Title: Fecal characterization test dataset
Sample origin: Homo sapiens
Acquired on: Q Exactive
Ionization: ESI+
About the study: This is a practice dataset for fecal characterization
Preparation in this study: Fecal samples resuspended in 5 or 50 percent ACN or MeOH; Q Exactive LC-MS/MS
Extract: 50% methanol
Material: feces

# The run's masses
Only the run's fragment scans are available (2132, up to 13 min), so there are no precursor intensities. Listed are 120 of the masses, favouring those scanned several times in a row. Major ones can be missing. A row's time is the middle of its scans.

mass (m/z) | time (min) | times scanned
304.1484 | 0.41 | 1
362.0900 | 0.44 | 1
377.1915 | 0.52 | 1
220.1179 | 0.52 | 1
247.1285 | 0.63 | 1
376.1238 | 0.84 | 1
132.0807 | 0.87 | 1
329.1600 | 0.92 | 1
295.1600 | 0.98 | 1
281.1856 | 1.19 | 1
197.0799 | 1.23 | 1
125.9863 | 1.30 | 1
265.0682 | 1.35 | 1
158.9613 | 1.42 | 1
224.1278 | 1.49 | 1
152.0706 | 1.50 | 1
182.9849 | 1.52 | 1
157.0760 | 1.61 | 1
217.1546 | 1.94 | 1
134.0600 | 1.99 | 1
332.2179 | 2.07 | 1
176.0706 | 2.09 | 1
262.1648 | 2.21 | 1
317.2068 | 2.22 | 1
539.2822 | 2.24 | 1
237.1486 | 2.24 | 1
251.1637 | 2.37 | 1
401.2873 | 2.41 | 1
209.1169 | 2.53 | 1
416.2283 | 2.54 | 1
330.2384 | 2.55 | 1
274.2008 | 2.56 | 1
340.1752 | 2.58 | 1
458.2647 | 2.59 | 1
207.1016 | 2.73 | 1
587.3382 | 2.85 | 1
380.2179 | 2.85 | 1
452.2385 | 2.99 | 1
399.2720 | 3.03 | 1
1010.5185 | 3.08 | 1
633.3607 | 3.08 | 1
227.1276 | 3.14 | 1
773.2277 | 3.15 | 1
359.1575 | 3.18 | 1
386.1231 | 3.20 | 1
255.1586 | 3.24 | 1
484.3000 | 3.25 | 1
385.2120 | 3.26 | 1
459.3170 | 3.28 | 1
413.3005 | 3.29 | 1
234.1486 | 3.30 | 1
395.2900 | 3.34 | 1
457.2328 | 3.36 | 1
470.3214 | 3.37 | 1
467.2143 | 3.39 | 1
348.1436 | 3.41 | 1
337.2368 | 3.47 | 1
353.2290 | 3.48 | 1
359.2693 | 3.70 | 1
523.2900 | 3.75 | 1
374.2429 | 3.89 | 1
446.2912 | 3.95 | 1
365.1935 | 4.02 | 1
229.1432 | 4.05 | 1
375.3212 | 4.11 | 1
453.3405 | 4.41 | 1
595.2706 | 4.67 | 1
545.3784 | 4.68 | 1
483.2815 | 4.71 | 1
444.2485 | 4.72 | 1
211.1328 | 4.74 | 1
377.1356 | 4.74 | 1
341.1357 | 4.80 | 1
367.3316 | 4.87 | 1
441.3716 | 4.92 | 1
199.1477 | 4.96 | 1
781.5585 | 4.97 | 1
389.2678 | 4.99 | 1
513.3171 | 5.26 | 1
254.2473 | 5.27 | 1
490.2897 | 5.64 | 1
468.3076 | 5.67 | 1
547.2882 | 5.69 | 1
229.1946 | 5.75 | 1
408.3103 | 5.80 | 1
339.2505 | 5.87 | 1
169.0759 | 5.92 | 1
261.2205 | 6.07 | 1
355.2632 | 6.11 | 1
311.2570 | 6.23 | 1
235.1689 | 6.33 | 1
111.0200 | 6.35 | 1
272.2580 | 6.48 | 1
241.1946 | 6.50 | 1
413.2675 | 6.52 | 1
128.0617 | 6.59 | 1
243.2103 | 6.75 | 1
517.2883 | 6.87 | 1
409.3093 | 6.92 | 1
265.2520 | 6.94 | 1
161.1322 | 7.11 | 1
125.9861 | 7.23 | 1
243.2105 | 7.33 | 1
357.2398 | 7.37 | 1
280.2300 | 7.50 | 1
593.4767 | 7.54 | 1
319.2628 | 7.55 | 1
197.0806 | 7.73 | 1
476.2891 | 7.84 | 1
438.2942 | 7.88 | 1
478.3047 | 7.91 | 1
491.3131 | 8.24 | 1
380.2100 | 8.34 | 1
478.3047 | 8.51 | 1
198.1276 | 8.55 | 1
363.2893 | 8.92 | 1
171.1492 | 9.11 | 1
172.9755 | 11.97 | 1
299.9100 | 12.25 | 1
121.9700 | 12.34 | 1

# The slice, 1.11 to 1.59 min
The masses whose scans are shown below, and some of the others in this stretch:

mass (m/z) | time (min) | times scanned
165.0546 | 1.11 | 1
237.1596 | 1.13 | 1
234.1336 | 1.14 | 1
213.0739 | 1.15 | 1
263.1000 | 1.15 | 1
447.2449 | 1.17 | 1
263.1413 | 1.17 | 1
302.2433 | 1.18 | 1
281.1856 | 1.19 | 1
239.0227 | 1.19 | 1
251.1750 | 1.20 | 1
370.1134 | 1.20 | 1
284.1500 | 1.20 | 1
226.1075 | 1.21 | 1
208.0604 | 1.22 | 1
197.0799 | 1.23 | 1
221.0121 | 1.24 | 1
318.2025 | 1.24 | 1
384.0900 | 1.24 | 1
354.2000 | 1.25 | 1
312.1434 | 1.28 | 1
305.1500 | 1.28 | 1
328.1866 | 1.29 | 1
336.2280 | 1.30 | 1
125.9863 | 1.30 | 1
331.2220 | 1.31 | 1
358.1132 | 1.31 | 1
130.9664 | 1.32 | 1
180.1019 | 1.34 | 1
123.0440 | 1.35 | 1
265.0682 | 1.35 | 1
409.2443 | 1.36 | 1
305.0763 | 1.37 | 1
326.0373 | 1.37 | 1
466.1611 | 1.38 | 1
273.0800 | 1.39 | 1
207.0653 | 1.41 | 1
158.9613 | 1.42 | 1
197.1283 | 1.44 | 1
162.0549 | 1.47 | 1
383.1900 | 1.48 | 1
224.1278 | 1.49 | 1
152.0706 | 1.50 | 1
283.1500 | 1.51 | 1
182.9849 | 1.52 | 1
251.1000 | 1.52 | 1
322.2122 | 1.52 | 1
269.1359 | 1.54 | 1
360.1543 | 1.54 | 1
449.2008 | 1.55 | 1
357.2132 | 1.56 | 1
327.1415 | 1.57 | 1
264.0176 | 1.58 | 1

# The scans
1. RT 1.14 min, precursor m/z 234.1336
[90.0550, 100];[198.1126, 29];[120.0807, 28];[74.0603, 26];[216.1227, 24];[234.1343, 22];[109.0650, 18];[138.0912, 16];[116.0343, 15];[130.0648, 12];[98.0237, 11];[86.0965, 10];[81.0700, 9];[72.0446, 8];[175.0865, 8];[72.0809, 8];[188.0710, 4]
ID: Ion C10H20NO5+, likely [M+H]+ of C10H19NO5; structure open. Confidence 0.95.
Peaks:
- 72.0446: C3H6NO+
- 72.0809: C4H10N+
- 74.0603: C3H8NO+
- 81.0700: C6H9+
- 86.0965: C5H12N+
- 90.0550: C3H8NO2+
- 98.0237: C4H4NO2+
- 109.0650: C7H9O+
- 116.0343: C4H6NO3+
- 120.0807: C8H10N+
- 130.0648: C9H8N+
- 138.0912: C8H12NO+
- 198.1126: C10H16NO3+ (loss of 2 H2O)
- 216.1227: C10H18NO4+ (loss of H2O)
- 234.1343: C10H20NO5+ precursor
Ranked candidates for C10H19NO5 [M+H]+:
- CC(O)C(C)(C)C(O)C(=O)NCCC(=O)O 0.20
- CCC(C)(CO)C(O)C(=O)NCCC(=O)O (in silico) 0.10
- CC(C)(CCO)C(O)C(=O)NCCC(=O)O 0.03
- something else 0.67

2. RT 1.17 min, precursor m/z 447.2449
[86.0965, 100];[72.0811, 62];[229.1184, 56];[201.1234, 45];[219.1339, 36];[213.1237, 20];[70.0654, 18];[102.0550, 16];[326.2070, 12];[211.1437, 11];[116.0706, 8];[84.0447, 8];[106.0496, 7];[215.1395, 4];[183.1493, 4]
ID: Ion C19H35N4O8+, likely [M+H]+ of C19H34N4O8; structure open. Confidence 0.98.
Peaks:
- 70.0654: C4H8N+
- 72.0811: C4H10N+
- 84.0447: C4H6NO+
- 86.0965: C5H12N+
- 102.0550: C4H8NO2+
- 106.0496: C3H8NO3+
- 116.0706: C5H10NO2+
- 183.1493: C10H19N2O+
- 201.1234: C9H17N2O3+
- 211.1437: C11H19N2O2+
- 213.1237: C10H17N2O3+
- 215.1395: C10H19N2O3+
- 219.1339: C9H19N2O4+
- 229.1184: C10H17N2O4+
- 326.2070: C16H28N3O4+
Ranked candidates for C19H34N4O8 [M+H]+:
- CCC(C)C(NC(=O)C(CCC(=O)O)NC(=O)C(N)C(C)C)C(=O)NC(CO)C(=O)O (in silico) 0.16
- something else 0.84

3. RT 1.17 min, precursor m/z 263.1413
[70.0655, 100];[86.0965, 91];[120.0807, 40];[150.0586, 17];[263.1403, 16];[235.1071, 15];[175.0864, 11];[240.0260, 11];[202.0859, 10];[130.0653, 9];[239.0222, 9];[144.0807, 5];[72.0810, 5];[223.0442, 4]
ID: Likely Leu-met, CSCCC(NC(=O)C(N)CC(C)C)C(=O)O or a close isomer (C11H22N2O3S, [M+H]+). Confidence 0.72.
Peaks:
- 70.0655: C4H8N+
- 72.0810: C4H10N+
- 86.0965: C5H12N+
- 120.0807: C8H10N+
- 130.0653: C9H8N+
- 144.0807: C10H10N+
- 150.0586: C5H12NO2S+
- 263.1403: C11H23N2O3S+ precursor
Ranked candidates for C11H22N2O3S [M+H]+:
- Leu-met, CSCCC(NC(=O)C(N)CC(C)C)C(=O)O 0.27
- H-Ile-Met-OH, CCC(C)C(N)C(=O)NC(CCSC)C(=O)O 0.06
- something else 0.67

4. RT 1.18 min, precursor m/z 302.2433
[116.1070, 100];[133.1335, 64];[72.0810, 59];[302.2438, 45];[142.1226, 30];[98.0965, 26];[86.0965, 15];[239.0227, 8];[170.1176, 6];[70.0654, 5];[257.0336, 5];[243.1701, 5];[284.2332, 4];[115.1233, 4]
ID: Ion C15H32N3O3+, likely [M+H]+ of C15H31N3O3; structure open. Confidence 0.86.
Peaks:
- 70.0654: C4H8N+
- 72.0810: C4H10N+
- 86.0965: C5H12N+
- 98.0965: C6H12N+
- 115.1233: C6H15N2+
- 116.1070: C6H14NO+
- 133.1335: C6H17N2O+
- 142.1226: C8H16NO+
- 170.1176: C9H16NO2+
- 243.1701: C12H23N2O3+ (loss of C3H9N)
- 284.2332: C15H30N3O2+ (loss of H2O)
- 302.2438: C15H32N3O3+ precursor

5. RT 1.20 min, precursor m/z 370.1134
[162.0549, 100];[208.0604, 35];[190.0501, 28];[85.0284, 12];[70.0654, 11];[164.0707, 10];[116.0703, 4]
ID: Ion C16H20NO9+, likely [M+H]+ of C16H19NO9; structure open. Confidence 0.99.
Peaks:
- 70.0654: C4H8N+
- 85.0284: C4H5O2+
- 116.0703: C5H10NO2+
- 162.0549: C9H8NO2+
- 164.0707: C9H10NO2+
- 190.0501: C10H8NO3+
- 208.0604: C10H10NO4+
Ranked candidates for C16H19NO9 [M+H]+:
- 7-hydroxy-2-oxindole-3-acetic acid beta-glucoside, O=C(O)CC1C(=O)Nc2c(OC3OC(CO)C(O)C(O)C3O)cccc21 0.22
- something else 0.78

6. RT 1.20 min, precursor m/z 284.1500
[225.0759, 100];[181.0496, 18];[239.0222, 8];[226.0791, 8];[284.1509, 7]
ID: Ion C14H22NO5+, likely [M]+ of C14H22NO5; structure open. Confidence 0.96.
Peaks:
- 181.0496: C9H9O4+
- 225.0759: C11H13O5+ (loss of C3H9N)
- 284.1509: C14H22NO5+ precursor
Ranked candidates for C14H22NO5 [M]+:
- COc1cc(C(=O)OCC[N+](C)(C)C)cc(OC)c1O (in silico) 0.21
- something else 0.79

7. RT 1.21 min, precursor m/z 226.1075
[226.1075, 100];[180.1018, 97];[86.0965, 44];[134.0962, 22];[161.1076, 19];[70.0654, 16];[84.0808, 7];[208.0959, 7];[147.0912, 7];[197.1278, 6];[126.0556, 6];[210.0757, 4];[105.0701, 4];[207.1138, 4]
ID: Ion C11H16NO4+, likely [M+H]+ of C11H15NO4; structure open. Confidence 0.93. Likely class: Carboxylic acids and derivatives.
Peaks:
- 70.0654: C4H8N+
- 84.0808: C5H10N+
- 86.0965: C5H12N+
- 105.0701: C8H9+
- 126.0556: C6H8NO2+
- 134.0962: C9H12N+ (loss of C2H4O4)
- 180.1018: C10H14NO2+ (loss of CH2O2)
- 208.0959: C11H14NO3+ (loss of H2O)
- 210.0757: C10H12NO4+ (loss of CH4)
- 226.1075: C11H16NO4+ precursor

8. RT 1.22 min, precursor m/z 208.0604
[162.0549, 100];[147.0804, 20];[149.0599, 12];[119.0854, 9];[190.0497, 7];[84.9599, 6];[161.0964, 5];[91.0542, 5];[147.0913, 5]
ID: Ion C10H10NO4+, likely [M+H]+ of C10H9NO4; structure open. Confidence 0.87.
Peaks:
- 91.0542: C7H7+
- 149.0599: C9H9O2+ (loss of CHNO2)
- 162.0549: C9H8NO2+ (loss of CH2O2)
- 190.0497: C10H8NO3+ (loss of H2O)

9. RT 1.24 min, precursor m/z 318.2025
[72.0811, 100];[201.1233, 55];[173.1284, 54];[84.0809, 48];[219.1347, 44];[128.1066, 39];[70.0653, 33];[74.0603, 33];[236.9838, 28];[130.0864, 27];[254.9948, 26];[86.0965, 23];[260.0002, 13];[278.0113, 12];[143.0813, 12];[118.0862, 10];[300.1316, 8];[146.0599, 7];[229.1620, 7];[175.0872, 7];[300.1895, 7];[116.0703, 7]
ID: Ion C14H28N3O5+, likely [M+H]+ of C14H27N3O5; structure open. Confidence 0.95.
Peaks:
- 70.0653: C4H8N+
- 72.0811: C4H10N+
- 74.0603: C3H8NO+
- 84.0809: C5H10N+
- 86.0965: C5H12N+
- 116.0703: C5H10NO2+
- 118.0862: C5H12NO2+
- 128.1066: C7H14NO+
- 130.0864: C6H12NO2+
- 143.0813: C6H11N2O2+
- 146.0599: C9H8NO+
- 173.1284: C8H17N2O2+
- 201.1233: C9H17N2O3+
- 219.1347: C9H19N2O4+ (loss of C5H9NO)
Ranked candidates for C14H27N3O5 [M+H]+:
- Val-Thr-Val, CC(C)C(N)C(=O)NC(C(=O)NC(C(=O)O)C(C)C)C(C)O 0.49
- something else 0.51

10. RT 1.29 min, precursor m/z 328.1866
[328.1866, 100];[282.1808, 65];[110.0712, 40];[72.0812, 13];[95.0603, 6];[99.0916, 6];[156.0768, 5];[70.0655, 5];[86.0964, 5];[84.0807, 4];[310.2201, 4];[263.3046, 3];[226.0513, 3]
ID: Level 3: related to the [M+H]+ ion of a known compound, CCCCCCCCC(=O)NC(Cc1c[nH]cn1)C(=O)O, with +O2 (+31.9898 Da). So [M+H]+ of C15H25N3O5. Treat the relationship as a lead only.
Peaks:
- 70.0655: C4H8N+
- 72.0812: C4H10N+
- 84.0807: C5H10N+
- 86.0964: C5H12N+
- 95.0603: C5H7N2+
- 110.0712: C5H8N3+
- 156.0768: C6H10N3O2+
- 282.1808: C14H24N3O3+ (loss of CH2O2)
- 328.1866: C15H26N3O5+ precursor

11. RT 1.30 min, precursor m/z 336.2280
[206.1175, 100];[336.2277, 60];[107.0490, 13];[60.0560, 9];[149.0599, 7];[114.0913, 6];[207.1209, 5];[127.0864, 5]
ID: Ion C18H30N3O3+, likely [M+H]+ of C18H29N3O3; structure open. Confidence 0.97.
Peaks:
- 107.0490: C7H7O+
- 114.0913: C6H12NO+
- 127.0864: C6H11N2O+
- 149.0599: C9H9O2+
- 206.1175: C12H16NO2+
- 336.2277: C18H30N3O3+ precursor
Ranked candidates for C18H29N3O3 [M+H]+:
- CC(=O)NCCCCNCCCNC(=O)CCc1ccc(O)cc1 (in silico) 0.22
- something else 0.78

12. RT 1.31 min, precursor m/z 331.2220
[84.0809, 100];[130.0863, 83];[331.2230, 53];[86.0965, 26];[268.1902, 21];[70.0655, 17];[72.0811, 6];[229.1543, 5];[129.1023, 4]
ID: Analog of Lys-C8:0 (CCCCCCCC(=O)NC(CCCCN)C(=O)O); mass difference +58.0055, +C2H2O2. So [M+H]+ of C16H30N2O5. The formula is firmer than the structure.
Peaks:
- 70.0655: C4H8N+
- 72.0811: C4H10N+
- 84.0809: C5H10N+
- 86.0965: C5H12N+
- 129.1023: C6H13N2O+
- 130.0863: C6H12NO2+
- 268.1902: C15H26NO3+ (loss of CH5NO2)
- 331.2230: C16H31N2O5+ precursor

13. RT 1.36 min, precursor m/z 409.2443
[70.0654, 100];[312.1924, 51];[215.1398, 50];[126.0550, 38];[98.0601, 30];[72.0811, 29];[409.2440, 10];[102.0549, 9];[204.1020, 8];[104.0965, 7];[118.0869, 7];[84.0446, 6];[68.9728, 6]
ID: Ion C20H33N4O5+, likely [M+H]+ of C20H32N4O5; structure open. Confidence 0.97.
Peaks:
- 70.0654: C4H8N+
- 72.0811: C4H10N+
- 84.0446: C4H6NO+
- 98.0601: C5H8NO+
- 102.0549: C4H8NO2+
- 118.0869: C5H12NO2+
- 126.0550: C6H8NO2+
- 204.1020: C12H14NO2+
- 215.1398: C10H19N2O3+
- 312.1924: C15H26N3O4+ (loss of C5H7NO)
- 409.2440: C20H33N4O5+ precursor
Ranked candidates for C20H32N4O5 [M+H]+:
- CC(C)C(NC(=O)C1CCCN1C(=O)C1CCCN1C(=O)C1CCCN1)C(=O)O (in silico) 0.22
- something else 0.78

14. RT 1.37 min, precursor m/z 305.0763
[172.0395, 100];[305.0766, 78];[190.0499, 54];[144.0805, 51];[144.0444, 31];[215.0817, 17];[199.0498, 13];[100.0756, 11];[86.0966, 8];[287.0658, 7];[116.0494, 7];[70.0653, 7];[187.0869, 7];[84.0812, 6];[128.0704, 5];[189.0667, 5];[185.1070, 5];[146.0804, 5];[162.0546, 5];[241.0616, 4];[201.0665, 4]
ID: Ion C14H13N2O6+, likely [M+H]+ of C14H12N2O6; structure open. Confidence 0.95. Likely class: Carboxylic acids and derivatives.
Peaks:
- 70.0653: C4H8N+
- 116.0494: C8H6N+
- 144.0444: C9H6NO+
- 144.0805: C10H10N+
- 162.0546: C9H8NO2+
- 172.0395: C10H6NO2+
- 187.0869: C11H11N2O+
- 189.0667: C10H9N2O2+
- 190.0499: C10H8NO3+
- 199.0498: C11H7N2O2+
- 201.0665: C11H9N2O2+
- 215.0817: C12H11N2O2+ (loss of C2H2O4)
- 241.0616: C13H9N2O3+ (loss of CH2O2 + H2O)
- 287.0658: C14H11N2O5+ (loss of H2O)
- 305.0766: C14H13N2O6+ precursor
Ranked candidates for C14H12N2O6 [M+H]+:
- 2-(2-oxo-1,2-dihydroquinoline-4-carboxamido)succinic acid, O=C(O)CC(NC(=O)c1cc(O)nc2ccccc12)C(=O)O 0.30
- something else 0.70

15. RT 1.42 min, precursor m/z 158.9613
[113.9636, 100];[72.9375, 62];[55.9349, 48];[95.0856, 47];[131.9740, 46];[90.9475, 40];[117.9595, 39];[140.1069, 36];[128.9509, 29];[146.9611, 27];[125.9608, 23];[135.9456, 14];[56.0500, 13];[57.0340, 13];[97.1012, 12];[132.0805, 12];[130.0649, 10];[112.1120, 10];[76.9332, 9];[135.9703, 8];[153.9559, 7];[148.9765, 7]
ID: Reads as salt cluster ion. Confidence 0.80.

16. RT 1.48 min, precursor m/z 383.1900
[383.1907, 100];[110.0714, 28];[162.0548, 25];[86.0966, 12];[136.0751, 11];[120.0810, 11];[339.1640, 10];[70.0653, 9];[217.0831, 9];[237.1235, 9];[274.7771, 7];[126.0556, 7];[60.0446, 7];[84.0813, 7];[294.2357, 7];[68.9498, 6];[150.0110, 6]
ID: Small ions: 120.0810 C8H10N+, 110.0714 C5H8N3+, 86.0966 C5H12N+, 84.0813 C5H10N+, 70.0653 C4H8N+, 60.0446 C2H6NO+.

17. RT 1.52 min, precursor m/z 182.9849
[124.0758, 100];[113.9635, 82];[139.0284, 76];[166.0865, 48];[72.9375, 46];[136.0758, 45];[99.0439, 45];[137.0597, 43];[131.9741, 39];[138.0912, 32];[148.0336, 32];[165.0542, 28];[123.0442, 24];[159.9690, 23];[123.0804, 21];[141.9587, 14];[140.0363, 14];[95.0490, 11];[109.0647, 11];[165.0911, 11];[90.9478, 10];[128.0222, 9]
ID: Reads as inorganic or metal-containing ion. This scan alone may not settle the call. Confidence 0.78.

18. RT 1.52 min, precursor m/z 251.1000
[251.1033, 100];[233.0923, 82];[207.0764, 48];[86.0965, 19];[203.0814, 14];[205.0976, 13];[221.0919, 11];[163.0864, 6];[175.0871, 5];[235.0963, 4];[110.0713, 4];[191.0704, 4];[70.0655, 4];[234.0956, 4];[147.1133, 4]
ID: Small ions: 110.0713 C5H8N3+, 86.0965 C5H12N+.

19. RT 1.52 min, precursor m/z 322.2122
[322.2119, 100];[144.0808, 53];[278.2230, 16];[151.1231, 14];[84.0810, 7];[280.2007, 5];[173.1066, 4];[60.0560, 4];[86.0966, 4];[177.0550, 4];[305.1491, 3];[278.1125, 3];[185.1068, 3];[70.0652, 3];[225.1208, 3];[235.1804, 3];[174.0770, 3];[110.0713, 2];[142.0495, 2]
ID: Best ion formula, uncertain: C17H28N3O3+. Confidence 0.66.
Peaks:
- 70.0652: C4H8N+
- 84.0810: C5H10N+
- 86.0966: C5H12N+
- 110.0713: C5H8N3+
- 142.0495: C6H8NO3+
- 144.0808: C10H10N+
- 151.1231: C9H15N2+
- 173.1066: C11H13N2+
- 177.0550: C10H9O3+
- 235.1804: C14H23N2O+ (loss of C3H5NO2)
- 278.2230: C16H28N3O+ (loss of CO2)
- 280.2007: C15H26N3O2+ (loss of C2H2O)
- 322.2119: C17H28N3O3+ precursor

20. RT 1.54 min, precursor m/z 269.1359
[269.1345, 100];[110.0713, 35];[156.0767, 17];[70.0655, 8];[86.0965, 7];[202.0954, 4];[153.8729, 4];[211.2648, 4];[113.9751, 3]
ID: Small ions: 156.0767 C6H10N3O2+, 110.0713 C5H8N3+, 86.0965 C5H12N+, 70.0655 C4H8N+.

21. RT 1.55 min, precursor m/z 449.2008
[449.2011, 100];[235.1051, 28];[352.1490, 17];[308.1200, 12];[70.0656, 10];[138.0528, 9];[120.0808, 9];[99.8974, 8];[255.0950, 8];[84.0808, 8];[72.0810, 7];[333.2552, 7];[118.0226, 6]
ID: Ion C19H30N4NaO7+, likely [M+Na]+ of C19H30N4O7; structure open. This scan alone may not settle the call. Confidence 0.75.
Peaks:
- 70.0656: C4H8N+
- 72.0810: C4H10N+
- 84.0808: C5H10N+
- 120.0808: C8H10N+
- 138.0528: C5H9NNaO2+
- 235.1051: C10H16N2NaO3+
- 255.0950: C9H16N2NaO5+
- 449.2011: C19H30N4NaO7+ precursor

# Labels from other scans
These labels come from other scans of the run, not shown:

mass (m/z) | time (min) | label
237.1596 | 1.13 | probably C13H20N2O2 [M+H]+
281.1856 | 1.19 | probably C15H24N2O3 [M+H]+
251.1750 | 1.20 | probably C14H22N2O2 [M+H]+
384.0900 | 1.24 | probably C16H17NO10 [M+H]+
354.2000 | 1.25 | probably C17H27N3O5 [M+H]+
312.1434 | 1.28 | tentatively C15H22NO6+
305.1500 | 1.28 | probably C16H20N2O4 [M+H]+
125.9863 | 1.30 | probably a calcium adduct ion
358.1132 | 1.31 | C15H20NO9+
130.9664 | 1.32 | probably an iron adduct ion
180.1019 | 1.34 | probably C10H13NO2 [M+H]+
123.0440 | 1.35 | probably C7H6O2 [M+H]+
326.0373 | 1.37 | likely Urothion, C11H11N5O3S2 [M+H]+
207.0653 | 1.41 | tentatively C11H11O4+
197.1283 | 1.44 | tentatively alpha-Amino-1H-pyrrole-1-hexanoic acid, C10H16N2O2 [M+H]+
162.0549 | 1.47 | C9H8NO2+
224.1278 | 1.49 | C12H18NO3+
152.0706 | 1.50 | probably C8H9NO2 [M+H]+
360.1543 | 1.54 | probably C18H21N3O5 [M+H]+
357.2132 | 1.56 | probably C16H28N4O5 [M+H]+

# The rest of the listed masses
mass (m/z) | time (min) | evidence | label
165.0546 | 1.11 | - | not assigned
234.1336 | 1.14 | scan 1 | probably C10H19NO5 [M+H]+
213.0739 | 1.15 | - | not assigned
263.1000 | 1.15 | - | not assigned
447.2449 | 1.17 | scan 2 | probably C19H34N4O8 [M+H]+
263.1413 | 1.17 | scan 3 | likely Leu-met or an isomer, C11H22N2O3S [M+H]+
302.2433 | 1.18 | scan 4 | probably C15H31N3O3 [M+H]+
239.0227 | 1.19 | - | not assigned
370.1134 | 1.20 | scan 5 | probably C16H19NO9 [M+H]+
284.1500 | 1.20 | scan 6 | probably C14H22NO5 [M]+
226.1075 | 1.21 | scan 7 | probably C11H15NO4 [M+H]+
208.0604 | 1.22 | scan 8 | probably C10H9NO4 [M+H]+
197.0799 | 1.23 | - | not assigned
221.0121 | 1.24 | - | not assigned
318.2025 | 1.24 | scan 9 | probably C14H27N3O5 [M+H]+
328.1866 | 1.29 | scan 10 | probably C15H25N3O5 [M+H]+
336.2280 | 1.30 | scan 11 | probably C18H29N3O3 [M+H]+
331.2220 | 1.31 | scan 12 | probably C16H30N2O5 [M+H]+
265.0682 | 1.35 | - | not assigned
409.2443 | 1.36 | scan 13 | probably C20H32N4O5 [M+H]+
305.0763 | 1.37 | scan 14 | probably C14H12N2O6 [M+H]+
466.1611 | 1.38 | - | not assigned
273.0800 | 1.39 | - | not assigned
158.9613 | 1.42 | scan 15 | probably a salt cluster ion
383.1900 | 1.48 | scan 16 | not assigned
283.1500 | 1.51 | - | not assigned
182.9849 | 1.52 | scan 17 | probably an inorganic or metal-containing ion
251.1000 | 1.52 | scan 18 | not assigned
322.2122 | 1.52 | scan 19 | tentatively C17H28N3O3+
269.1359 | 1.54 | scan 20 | not assigned
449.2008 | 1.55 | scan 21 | probably C19H30N4O7 [M+Na]+
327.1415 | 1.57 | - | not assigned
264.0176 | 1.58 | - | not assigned